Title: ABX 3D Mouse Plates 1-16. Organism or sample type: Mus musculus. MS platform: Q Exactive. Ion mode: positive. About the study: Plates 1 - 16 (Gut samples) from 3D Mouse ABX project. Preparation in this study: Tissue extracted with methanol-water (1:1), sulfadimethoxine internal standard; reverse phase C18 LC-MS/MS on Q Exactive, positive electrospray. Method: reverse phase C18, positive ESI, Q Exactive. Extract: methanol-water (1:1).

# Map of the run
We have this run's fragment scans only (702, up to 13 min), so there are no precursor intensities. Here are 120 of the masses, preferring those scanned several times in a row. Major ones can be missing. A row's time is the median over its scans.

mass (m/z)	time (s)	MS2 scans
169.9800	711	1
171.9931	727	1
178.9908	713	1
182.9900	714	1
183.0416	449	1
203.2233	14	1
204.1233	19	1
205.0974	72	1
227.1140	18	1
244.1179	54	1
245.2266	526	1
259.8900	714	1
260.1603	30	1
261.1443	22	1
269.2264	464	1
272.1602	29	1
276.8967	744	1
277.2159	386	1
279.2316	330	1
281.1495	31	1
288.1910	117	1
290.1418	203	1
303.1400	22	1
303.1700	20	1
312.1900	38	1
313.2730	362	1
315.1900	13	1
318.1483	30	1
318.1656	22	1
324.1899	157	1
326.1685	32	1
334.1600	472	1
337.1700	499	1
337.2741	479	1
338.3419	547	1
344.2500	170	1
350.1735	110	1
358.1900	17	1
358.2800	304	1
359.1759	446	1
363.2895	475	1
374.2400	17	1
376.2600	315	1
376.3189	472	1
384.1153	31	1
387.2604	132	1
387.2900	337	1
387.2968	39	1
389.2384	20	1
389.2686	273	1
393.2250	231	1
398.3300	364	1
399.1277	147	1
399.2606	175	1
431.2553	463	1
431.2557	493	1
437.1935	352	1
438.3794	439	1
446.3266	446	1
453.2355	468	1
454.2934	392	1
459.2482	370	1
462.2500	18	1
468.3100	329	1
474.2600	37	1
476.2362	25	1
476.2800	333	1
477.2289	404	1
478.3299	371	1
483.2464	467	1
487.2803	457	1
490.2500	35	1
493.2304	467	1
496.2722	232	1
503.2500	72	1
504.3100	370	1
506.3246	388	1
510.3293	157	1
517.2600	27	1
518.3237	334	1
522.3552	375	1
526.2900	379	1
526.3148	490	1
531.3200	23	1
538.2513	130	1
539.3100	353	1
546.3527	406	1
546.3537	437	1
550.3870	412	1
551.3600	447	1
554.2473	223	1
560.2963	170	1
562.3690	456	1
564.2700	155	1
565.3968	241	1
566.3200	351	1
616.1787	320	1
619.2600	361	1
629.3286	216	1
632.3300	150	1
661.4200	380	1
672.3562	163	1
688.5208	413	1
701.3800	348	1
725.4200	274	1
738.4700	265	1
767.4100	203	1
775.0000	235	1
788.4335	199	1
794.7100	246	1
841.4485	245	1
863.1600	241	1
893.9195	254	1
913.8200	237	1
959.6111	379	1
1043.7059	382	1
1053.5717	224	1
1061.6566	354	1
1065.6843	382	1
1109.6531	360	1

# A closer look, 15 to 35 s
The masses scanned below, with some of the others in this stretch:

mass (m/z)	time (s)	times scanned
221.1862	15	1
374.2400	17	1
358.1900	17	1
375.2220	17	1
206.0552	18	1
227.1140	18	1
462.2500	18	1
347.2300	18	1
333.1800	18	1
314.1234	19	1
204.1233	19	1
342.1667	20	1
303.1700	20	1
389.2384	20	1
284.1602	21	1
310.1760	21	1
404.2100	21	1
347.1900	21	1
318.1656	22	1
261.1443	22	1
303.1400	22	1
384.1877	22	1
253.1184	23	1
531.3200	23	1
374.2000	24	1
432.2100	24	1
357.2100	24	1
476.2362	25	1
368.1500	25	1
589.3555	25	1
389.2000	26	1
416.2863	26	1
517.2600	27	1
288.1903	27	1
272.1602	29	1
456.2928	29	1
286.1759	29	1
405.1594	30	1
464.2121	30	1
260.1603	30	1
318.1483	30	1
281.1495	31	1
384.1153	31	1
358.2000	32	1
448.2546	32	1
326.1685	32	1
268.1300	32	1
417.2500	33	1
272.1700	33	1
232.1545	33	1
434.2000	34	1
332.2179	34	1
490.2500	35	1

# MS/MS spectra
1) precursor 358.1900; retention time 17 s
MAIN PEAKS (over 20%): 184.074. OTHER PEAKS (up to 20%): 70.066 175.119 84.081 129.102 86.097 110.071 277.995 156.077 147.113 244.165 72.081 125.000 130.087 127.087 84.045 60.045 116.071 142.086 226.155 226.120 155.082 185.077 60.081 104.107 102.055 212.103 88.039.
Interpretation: By mass alone: 129.102 C6H13N2O+, 110.071 C5H8N3+, 86.097 C5H12N+, 84.081 C5H10N+, 70.066 C4H8N+.

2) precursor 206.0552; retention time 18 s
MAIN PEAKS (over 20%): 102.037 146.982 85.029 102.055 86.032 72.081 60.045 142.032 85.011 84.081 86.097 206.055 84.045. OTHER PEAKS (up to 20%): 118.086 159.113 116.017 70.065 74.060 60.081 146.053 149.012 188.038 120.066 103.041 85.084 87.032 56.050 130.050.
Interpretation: Best ion formula, uncertain: C5H14NNaO4P+. A better scan would help confirm this.

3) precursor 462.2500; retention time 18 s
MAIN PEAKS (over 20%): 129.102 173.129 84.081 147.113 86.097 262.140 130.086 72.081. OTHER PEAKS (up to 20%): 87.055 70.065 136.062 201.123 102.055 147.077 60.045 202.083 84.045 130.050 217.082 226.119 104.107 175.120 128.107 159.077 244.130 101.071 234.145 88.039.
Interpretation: By mass alone: 173.129 C8H17N2O2+, 159.077 C6H11N2O3+, 147.113 C6H15N2O2+, 147.077 C5H11N2O3+, 136.062 C5H6N5+, 130.086 C6H12NO2+, 130.050 C5H8NO3+, 129.102 C6H13N2O+, 128.107 C7H14NO+, 104.107 C5H14NO+, 102.055 C4H8NO2+, 101.071 C4H9N2O+, 88.039 C3H6NO2+, 87.055 C3H7N2O+, 86.097 C5H12N+, 84.081 C5H10N+, 84.045 C4H6NO+, 72.081 C4H10N+, 70.065 C4H8N+, 60.045 C2H6NO+.

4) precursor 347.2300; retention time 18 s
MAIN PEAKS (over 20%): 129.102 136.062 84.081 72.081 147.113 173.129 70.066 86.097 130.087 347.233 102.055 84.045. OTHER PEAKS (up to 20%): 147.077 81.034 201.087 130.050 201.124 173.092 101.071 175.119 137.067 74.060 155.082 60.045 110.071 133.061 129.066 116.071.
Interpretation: Likely formula C15H30N4O5 ([M+H]+, ion C15H31N4O5+). Class: Polypeptides.
Structure candidates for C15H30N4O5 [M+H]+, most likely first: 13% isoleucylseryllysine, CCC(C)C(N)C(=O)NC(CO)C(=O)NC(CCCCN)C(=O)O; 9% Leu-Ser-Lys, CC(C)CC(N)C(=O)NC(CO)C(=O)NC(CCCCN)C(=O)O; 6% serylisoleucyllysine, CCC(C)C(NC(=O)C(N)CO)C(=O)NC(CCCCN)C(=O)O; 5% serylleucyllysine, CC(C)CC(NC(=O)C(N)CO)C(=O)NC(CCCCN)C(=O)O; 67% something else
Peaks: 347.233 C15H31N4O5+ precursor; 201.124 C9H17N2O3+; 201.087 C8H13N2O4+; 175.119 C6H15N4O2+; 173.129 C8H17N2O2+; 173.092 C7H13N2O3+; 155.082 C7H11N2O2+; 147.113 C6H15N2O2+; 147.077 C5H11N2O3+; 133.061 C4H9N2O3+; 130.087 C6H12NO2+; 130.050 C5H8NO3+; 129.102 C6H13N2O+; 129.066 C5H9N2O2+; 116.071 C5H10NO2+; 110.071 C5H8N3+; 102.055 C4H8NO2+; 101.071 C4H9N2O+; 86.097 C5H12N+; 84.081 C5H10N+; 84.045 C4H6NO+; 81.034 C5H5O+; 74.060 C3H8NO+; 72.081 C4H10N+; 70.066 C4H8N+; 60.045 C2H6NO+

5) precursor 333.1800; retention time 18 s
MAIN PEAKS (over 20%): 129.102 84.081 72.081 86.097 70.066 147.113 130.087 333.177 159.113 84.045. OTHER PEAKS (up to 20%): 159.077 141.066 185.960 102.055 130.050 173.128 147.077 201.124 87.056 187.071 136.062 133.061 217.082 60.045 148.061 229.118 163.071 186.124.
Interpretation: Candidate ion formulas, none certain: C18H25N2O4+ 0.74. If right, neutral C18H24N2O4, [M+H]+. Assuming C18H25N2O4+: assigned ions: 229.118 C10H17N2O4+, 201.124 C9H17N2O3+, 187.071 C7H11N2O4+, 173.128 C8H17N2O2+, 163.071 C5H11N2O4+, 159.113 C7H15N2O2+, 159.077 C6H11N2O3+, 148.061 C5H10NO4+, 147.113 C6H15N2O2+, 147.077 C5H11N2O3+, 141.066 C6H9N2O2+, 133.061 C4H9N2O3+, 130.087 C6H12NO2+, 130.050 C5H8NO3+, 129.102 C6H13N2O+, 102.055 C4H8NO2+, 87.056 C3H7N2O+, 86.097 C5H12N+, 84.081 C5H10N+, 84.045 C4H6NO+, 72.081 C4H10N+, 70.066 C4H8N+, 60.045 C2H6NO+.

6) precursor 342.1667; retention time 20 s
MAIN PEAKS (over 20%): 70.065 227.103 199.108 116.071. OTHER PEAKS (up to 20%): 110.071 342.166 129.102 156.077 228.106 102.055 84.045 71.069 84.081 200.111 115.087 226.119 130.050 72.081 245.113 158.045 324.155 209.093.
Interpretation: [M+H]+ of C15H23N3O6; probably Pro-Glu-Pro, O=C(O)CCC(NC(=O)C1CCCN1)C(=O)N1CCCC1C(=O)O or a near isomer. Class: Polypeptides.
Peaks: 342.166 C15H24N3O6+ precursor; 227.103 C10H15N2O4+; 199.108 C9H15N2O3+; 156.077 C6H10N3O2+; 129.102 C6H13N2O+; 116.071 C5H10NO2+; 110.071 C5H8N3+; 70.065 C4H8N+

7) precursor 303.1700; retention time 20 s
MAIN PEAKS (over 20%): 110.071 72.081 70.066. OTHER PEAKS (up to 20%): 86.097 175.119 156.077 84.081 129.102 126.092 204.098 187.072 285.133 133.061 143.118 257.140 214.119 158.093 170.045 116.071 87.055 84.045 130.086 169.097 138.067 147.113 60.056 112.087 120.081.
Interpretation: By mass alone: 143.118 C7H15N2O+, 129.102 C6H13N2O+, 126.092 C7H12NO+, 110.071 C5H8N3+, 86.097 C5H12N+, 84.081 C5H10N+, 72.081 C4H10N+, 70.066 C4H8N+.

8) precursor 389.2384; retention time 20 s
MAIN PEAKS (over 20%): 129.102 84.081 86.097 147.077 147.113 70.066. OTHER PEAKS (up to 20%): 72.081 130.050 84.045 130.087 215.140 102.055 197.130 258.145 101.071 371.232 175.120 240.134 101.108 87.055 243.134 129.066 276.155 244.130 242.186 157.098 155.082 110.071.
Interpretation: [M+H]+ of C17H32N4O6; a weak lead is glutamylleucyllysine, CC(C)CC(NC(=O)C(N)CCC(=O)O)C(=O)NC(CCCCN)C(=O)O or something close to it. Class: Polypeptides.
Structure candidates for C17H32N4O6 [M+H]+, most likely first: 21% glutamylleucyllysine, CC(C)CC(NC(=O)C(N)CCC(=O)O)C(=O)NC(CCCCN)C(=O)O; 9% leucylglutamyllysine, CC(C)CC(N)C(=O)NC(CCC(=O)O)C(=O)NC(CCCCN)C(=O)O; 6% glutamylisoleucyllysine, CCC(C)C(NC(=O)C(N)CCC(=O)O)C(=O)NC(CCCCN)C(=O)O; 4% IEK, CCC(C)C(N)C(=O)NC(CCC(=O)O)C(=O)NC(CCCCN)C(=O)O; 60% something else
Peaks: 276.155 C11H22N3O5+; 258.145 C11H20N3O4+; 244.130 C10H18N3O4+; 243.134 C11H19N2O4+; 242.186 C12H24N3O2+; 240.134 C11H18N3O3+; 215.140 C10H19N2O3+; 197.130 C10H17N2O2+; 157.098 C7H13N2O2+; 147.113 C6H15N2O2+; 147.077 C5H11N2O3+; 130.087 C6H12NO2+; 130.050 C5H8NO3+; 129.102 C6H13N2O+; 129.066 C5H9N2O2+; 102.055 C4H8NO2+; 101.108 C5H13N2+; 101.071 C4H9N2O+; 87.055 C3H7N2O+; 86.097 C5H12N+; 84.081 C5H10N+; 84.045 C4H6NO+; 72.081 C4H10N+; 70.066 C4H8N+

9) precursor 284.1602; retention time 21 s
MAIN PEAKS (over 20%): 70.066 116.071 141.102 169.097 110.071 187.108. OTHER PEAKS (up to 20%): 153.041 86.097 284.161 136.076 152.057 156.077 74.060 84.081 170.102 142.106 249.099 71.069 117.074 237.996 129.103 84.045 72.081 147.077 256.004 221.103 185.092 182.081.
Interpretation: [M+H]+ of C13H21N3O4; a weak lead is Pro-Ala-Pro, CC(NC(=O)C1CCCN1)C(=O)N1CCCC1C(=O)O or something close to it. Class: Polypeptides.
Peaks: 284.161 C13H22N3O4+ precursor; 187.108 C8H15N2O3+; 169.097 C8H13N2O2+; 156.077 C6H10N3O2+; 141.102 C7H13N2O+; 136.076 C8H10NO+; 116.071 C5H10NO2+; 110.071 C5H8N3+; 86.097 C5H12N+; 70.066 C4H8N+

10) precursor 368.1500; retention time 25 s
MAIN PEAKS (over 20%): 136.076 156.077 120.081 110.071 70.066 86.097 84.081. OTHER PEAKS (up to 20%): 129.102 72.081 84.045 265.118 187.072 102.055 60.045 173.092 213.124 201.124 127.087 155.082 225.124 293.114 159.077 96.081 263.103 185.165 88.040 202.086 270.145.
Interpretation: By mass alone: 173.092 C7H13N2O3+, 159.077 C6H11N2O3+, 156.077 C6H10N3O2+, 155.082 C7H11N2O2+, 136.076 C8H10NO+, 129.102 C6H13N2O+, 127.087 C6H11N2O+, 120.081 C8H10N+, 110.071 C5H8N3+, 102.055 C4H8NO2+, 96.081 C6H10N+, 88.040 C3H6NO2+, 86.097 C5H12N+, 84.081 C5H10N+, 84.045 C4H6NO+, 72.081 C4H10N+, 70.066 C4H8N+, 60.045 C2H6NO+.

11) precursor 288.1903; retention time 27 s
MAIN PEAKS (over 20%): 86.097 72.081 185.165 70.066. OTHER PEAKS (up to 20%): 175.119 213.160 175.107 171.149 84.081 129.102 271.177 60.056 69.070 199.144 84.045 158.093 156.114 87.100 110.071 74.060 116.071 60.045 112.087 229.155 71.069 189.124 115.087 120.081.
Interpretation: [M+H]+ of C13H25N3O4; a weak lead is Ile-Val-Gly, CCC(C)C(N)C(=O)NC(C(=O)NCC(=O)O)C(C)C or something close to it. Class: Polypeptides.
Structure candidates for C13H25N3O4 [M+H]+, most likely first: 43% Ile-Val-Gly, CCC(C)C(N)C(=O)NC(C(=O)NCC(=O)O)C(C)C; 4% Val-Ile-Gly, CCC(C)C(NC(=O)C(N)C(C)C)C(=O)NCC(=O)O; 53% something else
Peaks: 213.160 C11H21N2O2+; 185.165 C10H21N2O+; 175.107 C7H15N2O3+; 171.149 C9H19N2O+; 129.102 C6H13N2O+; 86.097 C5H12N+; 84.081 C5H10N+; 72.081 C4H10N+; 70.066 C4H8N+; 69.070 C5H9+

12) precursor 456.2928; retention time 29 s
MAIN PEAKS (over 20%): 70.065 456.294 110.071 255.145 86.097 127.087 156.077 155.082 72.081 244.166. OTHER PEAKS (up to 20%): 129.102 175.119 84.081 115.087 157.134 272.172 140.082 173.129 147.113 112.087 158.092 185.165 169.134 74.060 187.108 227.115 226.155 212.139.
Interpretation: By mass alone: 173.129 C8H17N2O2+, 169.134 C9H17N2O+, 158.092 C6H12N3O2+, 157.134 C8H17N2O+, 156.077 C6H10N3O2+, 155.082 C7H11N2O2+, 147.113 C6H15N2O2+, 140.082 C6H10N3O+, 129.102 C6H13N2O+, 127.087 C6H11N2O+, 115.087 C5H11N2O+, 112.087 C5H10N3+, 110.071 C5H8N3+, 86.097 C5H12N+, 84.081 C5H10N+, 74.060 C3H8NO+, 72.081 C4H10N+, 70.065 C4H8N+. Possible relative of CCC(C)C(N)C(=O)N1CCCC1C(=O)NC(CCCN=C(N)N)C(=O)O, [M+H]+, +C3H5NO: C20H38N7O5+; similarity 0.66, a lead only.

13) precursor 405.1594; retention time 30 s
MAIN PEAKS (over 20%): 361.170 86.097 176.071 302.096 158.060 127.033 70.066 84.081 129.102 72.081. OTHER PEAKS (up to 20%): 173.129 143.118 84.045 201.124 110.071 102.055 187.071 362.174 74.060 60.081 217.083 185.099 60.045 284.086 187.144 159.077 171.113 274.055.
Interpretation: Losses from the precursor: CO2 to 361.170. Candidate ion formulas, none certain: C19H25N4O4S+ 0.61. If right, neutral C19H24N4O4S, [M+H]+. Assuming C19H25N4O4S+: peaks explained: 361.170 C18H25N4O2S+, 302.096 C15H16N3O2S+, 284.086 C15H14N3OS+, 201.124 C9H17N2O3+, 187.144 C9H19N2O2+, 187.071 C7H11N2O4+, 176.071 C10H10NO2+, 173.129 C8H17N2O2+, 171.113 C8H15N2O2+, 159.077 C6H11N2O3+, 158.060 C10H8NO+, 143.118 C7H15N2O+, 129.102 C6H13N2O+, 127.033 C5H7N2S+, 110.071 C5H8N3+, 102.055 C4H8NO2+, 86.097 C5H12N+, 84.081 C5H10N+, 84.045 C4H6NO+, 74.060 C3H8NO+, 72.081 C4H10N+, 70.066 C4H8N+, 60.081 C3H10N+, 60.045 C2H6NO+.

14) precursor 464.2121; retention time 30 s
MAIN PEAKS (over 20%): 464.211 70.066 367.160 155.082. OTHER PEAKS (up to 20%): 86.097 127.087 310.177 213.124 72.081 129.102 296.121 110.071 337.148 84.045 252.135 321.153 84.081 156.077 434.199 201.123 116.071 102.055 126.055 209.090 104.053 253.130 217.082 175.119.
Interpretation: Best ion formula, uncertain: C19H31N5NaO7+. A better scan would help confirm this.
Peaks: 464.211 C19H31N5NaO7+ precursor; 367.160 C14H24N4NaO6+; 337.148 C13H22N4NaO5+; 321.153 C13H22N4NaO4+; 310.177 C15H24N3O4+; 253.130 C11H17N4O3+; 252.135 C12H18N3O3+; 217.082 C8H13N2O5+; 213.124 C10H17N2O3+; 209.090 C8H14N2NaO3+; 201.123 C9H17N2O3+; 175.119 C6H15N4O2+; 156.077 C6H10N3O2+; 155.082 C7H11N2O2+; 129.102 C6H13N2O+; 127.087 C6H11N2O+; 126.055 C6H8NO2+; 116.071 C5H10NO2+; 110.071 C5H8N3+; 102.055 C4H8NO2+; 86.097 C5H12N+; 84.081 C5H10N+; 84.045 C4H6NO+; 72.081 C4H10N+; 70.066 C4H8N+

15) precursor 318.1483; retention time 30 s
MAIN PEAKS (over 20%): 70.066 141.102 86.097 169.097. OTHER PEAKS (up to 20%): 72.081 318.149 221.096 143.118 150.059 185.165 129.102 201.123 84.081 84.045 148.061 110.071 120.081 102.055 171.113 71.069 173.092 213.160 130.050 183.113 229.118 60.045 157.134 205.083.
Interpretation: [M+H]+ of C13H23N3O4S; a weak lead is Pro-Ala-Met, CSCCC(NC(=O)C(C)NC(=O)C1CCCN1)C(=O)O or something close to it. Class: Carboxylic acids and derivatives.
Peaks: 318.149 C13H24N3O4S+ precursor; 221.096 C8H17N2O3S+; 201.123 C9H17N2O3+; 185.165 C10H21N2O+; 169.097 C8H13N2O2+; 150.059 C5H12NO2S+; 143.118 C7H15N2O+; 141.102 C7H13N2O+; 129.102 C6H13N2O+; 86.097 C5H12N+; 72.081 C4H10N+; 70.066 C4H8N+

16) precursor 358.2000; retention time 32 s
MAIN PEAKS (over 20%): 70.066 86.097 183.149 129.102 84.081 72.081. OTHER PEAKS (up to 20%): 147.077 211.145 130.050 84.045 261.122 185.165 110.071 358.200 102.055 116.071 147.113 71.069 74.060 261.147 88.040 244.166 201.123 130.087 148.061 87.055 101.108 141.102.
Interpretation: Best ion formula, uncertain: C16H28N3O6+.
Peaks: 358.200 C16H28N3O6+ precursor; 211.145 C11H19N2O2+; 185.165 C10H21N2O+; 183.149 C10H19N2O+; 147.113 C6H15N2O2+; 147.077 C5H11N2O3+; 130.050 C5H8NO3+; 129.102 C6H13N2O+; 116.071 C5H10NO2+; 110.071 C5H8N3+; 102.055 C4H8NO2+; 86.097 C5H12N+; 84.081 C5H10N+; 84.045 C4H6NO+; 72.081 C4H10N+; 70.066 C4H8N+

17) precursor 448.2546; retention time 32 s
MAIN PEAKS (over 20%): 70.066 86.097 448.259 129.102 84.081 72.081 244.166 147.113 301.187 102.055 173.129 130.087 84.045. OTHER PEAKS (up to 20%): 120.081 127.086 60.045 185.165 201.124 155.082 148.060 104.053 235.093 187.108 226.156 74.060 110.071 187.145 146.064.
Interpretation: By mass alone: 173.129 C8H17N2O2+, 155.082 C7H11N2O2+, 147.113 C6H15N2O2+, 130.087 C6H12NO2+, 129.102 C6H13N2O+, 127.086 C6H11N2O+, 120.081 C8H10N+, 110.071 C5H8N3+, 102.055 C4H8NO2+, 86.097 C5H12N+, 84.081 C5H10N+, 84.045 C4H6NO+, 74.060 C3H8NO+, 72.081 C4H10N+, 70.066 C4H8N+, 60.045 C2H6NO+.

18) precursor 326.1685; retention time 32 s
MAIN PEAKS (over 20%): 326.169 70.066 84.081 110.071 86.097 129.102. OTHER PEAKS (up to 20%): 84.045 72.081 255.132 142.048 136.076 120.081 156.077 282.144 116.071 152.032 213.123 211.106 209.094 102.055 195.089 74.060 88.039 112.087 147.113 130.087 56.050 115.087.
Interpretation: Best ion formula, uncertain: C13H25N3NaO5+.
Peaks: 326.169 C13H25N3NaO5+ precursor; 282.144 C11H21N3NaO4+; 255.132 C10H20N2NaO4+; 213.123 C10H17N2O3+; 211.106 C8H16N2NaO3+; 156.077 C6H10N3O2+; 152.032 C5H7NNaO3+; 147.113 C6H15N2O2+; 142.048 C4H9NNaO3+; 136.076 C8H10NO+; 130.087 C6H12NO2+; 129.102 C6H13N2O+; 120.081 C8H10N+; 116.071 C5H10NO2+; 115.087 C5H11N2O+; 112.087 C5H10N3+; 110.071 C5H8N3+; 102.055 C4H8NO2+; 88.039 C3H6NO2+; 86.097 C5H12N+; 84.081 C5H10N+; 84.045 C4H6NO+; 74.060 C3H8NO+; 72.081 C4H10N+; 70.066 C4H8N+; 56.050 C3H6N+

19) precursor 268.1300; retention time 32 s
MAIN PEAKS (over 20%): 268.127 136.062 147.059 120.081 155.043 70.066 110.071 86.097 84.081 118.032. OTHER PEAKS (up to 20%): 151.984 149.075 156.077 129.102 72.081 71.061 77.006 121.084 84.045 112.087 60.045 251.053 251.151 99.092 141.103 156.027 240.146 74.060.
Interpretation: By mass alone: 156.077 C6H10N3O2+, 136.062 C5H6N5+, 129.102 C6H13N2O+, 120.081 C8H10N+, 112.087 C5H10N3+, 110.071 C5H8N3+, 86.097 C5H12N+, 84.081 C5H10N+, 84.045 C4H6NO+, 72.081 C4H10N+, 71.061 C3H7N2+, 70.066 C4H8N+.

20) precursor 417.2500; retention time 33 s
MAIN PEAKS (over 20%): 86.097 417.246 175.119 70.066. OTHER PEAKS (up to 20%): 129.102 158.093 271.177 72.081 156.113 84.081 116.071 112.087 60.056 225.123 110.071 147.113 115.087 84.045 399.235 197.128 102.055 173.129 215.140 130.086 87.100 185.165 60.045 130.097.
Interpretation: Candidate ion formulas, none certain: C22H33N4O4+ 0.76. If right, neutral C22H32N4O4, [M+H]+. Assuming C22H33N4O4+: peaks explained: 271.177 C12H23N4O3+, 225.123 C11H17N2O3+, 197.128 C10H17N2O2+, 175.119 C6H15N4O2+, 158.093 C6H12N3O2+, 156.113 C7H14N3O+, 147.113 C6H15N2O2+, 129.102 C6H13N2O+, 116.071 C5H10NO2+, 115.087 C5H11N2O+, 112.087 C5H10N3+, 110.071 C5H8N3+, 86.097 C5H12N+, 84.081 C5H10N+, 84.045 C4H6NO+, 72.081 C4H10N+, 70.066 C4H8N+.

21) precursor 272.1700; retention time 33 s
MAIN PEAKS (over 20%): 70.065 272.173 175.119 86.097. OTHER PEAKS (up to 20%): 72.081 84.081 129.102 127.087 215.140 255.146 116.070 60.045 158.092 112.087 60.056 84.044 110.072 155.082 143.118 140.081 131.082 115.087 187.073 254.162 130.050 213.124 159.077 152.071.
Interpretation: By mass alone: 158.092 C6H12N3O2+, 143.118 C7H15N2O+, 131.082 C5H11N2O2+, 129.102 C6H13N2O+, 127.087 C6H11N2O+, 115.087 C5H11N2O+, 112.087 C5H10N3+, 110.072 C5H8N3+, 72.081 C4H10N+, 70.065 C4H8N+, 60.045 C2H6NO+.

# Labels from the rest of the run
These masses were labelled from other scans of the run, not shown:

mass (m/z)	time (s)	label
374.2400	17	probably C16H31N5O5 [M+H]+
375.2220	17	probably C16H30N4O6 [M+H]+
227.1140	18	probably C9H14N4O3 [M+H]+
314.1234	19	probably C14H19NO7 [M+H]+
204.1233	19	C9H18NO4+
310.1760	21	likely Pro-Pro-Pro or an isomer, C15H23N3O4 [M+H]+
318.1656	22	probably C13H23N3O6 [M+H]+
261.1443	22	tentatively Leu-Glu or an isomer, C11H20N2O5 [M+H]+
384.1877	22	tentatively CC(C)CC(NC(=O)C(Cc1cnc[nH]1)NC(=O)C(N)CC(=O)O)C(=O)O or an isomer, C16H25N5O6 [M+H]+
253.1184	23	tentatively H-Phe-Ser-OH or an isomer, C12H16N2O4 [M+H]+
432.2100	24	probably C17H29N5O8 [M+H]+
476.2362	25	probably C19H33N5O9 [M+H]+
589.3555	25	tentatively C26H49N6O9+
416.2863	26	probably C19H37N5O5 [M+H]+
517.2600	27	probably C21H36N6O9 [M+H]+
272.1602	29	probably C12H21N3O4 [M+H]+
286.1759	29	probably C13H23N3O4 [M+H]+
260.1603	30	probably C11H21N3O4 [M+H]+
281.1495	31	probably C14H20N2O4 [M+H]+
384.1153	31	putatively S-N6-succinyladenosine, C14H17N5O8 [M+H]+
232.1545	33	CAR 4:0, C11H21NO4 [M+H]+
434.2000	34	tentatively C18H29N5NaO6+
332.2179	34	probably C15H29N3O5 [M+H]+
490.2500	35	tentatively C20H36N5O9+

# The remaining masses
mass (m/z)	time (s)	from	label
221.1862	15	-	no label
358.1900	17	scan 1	no label
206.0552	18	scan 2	tentatively C5H14NNaO4P+
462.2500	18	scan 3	no label
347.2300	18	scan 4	probably C15H30N4O5 [M+H]+
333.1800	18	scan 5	no label
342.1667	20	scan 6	likely Pro-Glu-Pro or an isomer, C15H23N3O6 [M+H]+
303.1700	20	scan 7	no label
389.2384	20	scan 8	tentatively glutamylleucyllysine or an isomer, C17H32N4O6 [M+H]+
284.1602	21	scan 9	tentatively Pro-Ala-Pro or an isomer, C13H21N3O4 [M+H]+
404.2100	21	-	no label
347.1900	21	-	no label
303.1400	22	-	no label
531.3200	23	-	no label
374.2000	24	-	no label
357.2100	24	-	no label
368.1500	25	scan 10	no label
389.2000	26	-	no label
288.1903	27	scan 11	tentatively Ile-Val-Gly or an isomer, C13H25N3O4 [M+H]+
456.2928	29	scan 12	no label
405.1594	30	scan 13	no label
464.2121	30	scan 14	tentatively C19H31N5NaO7+
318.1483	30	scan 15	tentatively Pro-Ala-Met or an isomer, C13H23N3O4S [M+H]+
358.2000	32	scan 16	tentatively C16H28N3O6+
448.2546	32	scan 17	no label
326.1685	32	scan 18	tentatively C13H25N3NaO5+
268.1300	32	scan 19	no label
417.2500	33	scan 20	no label
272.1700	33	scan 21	no label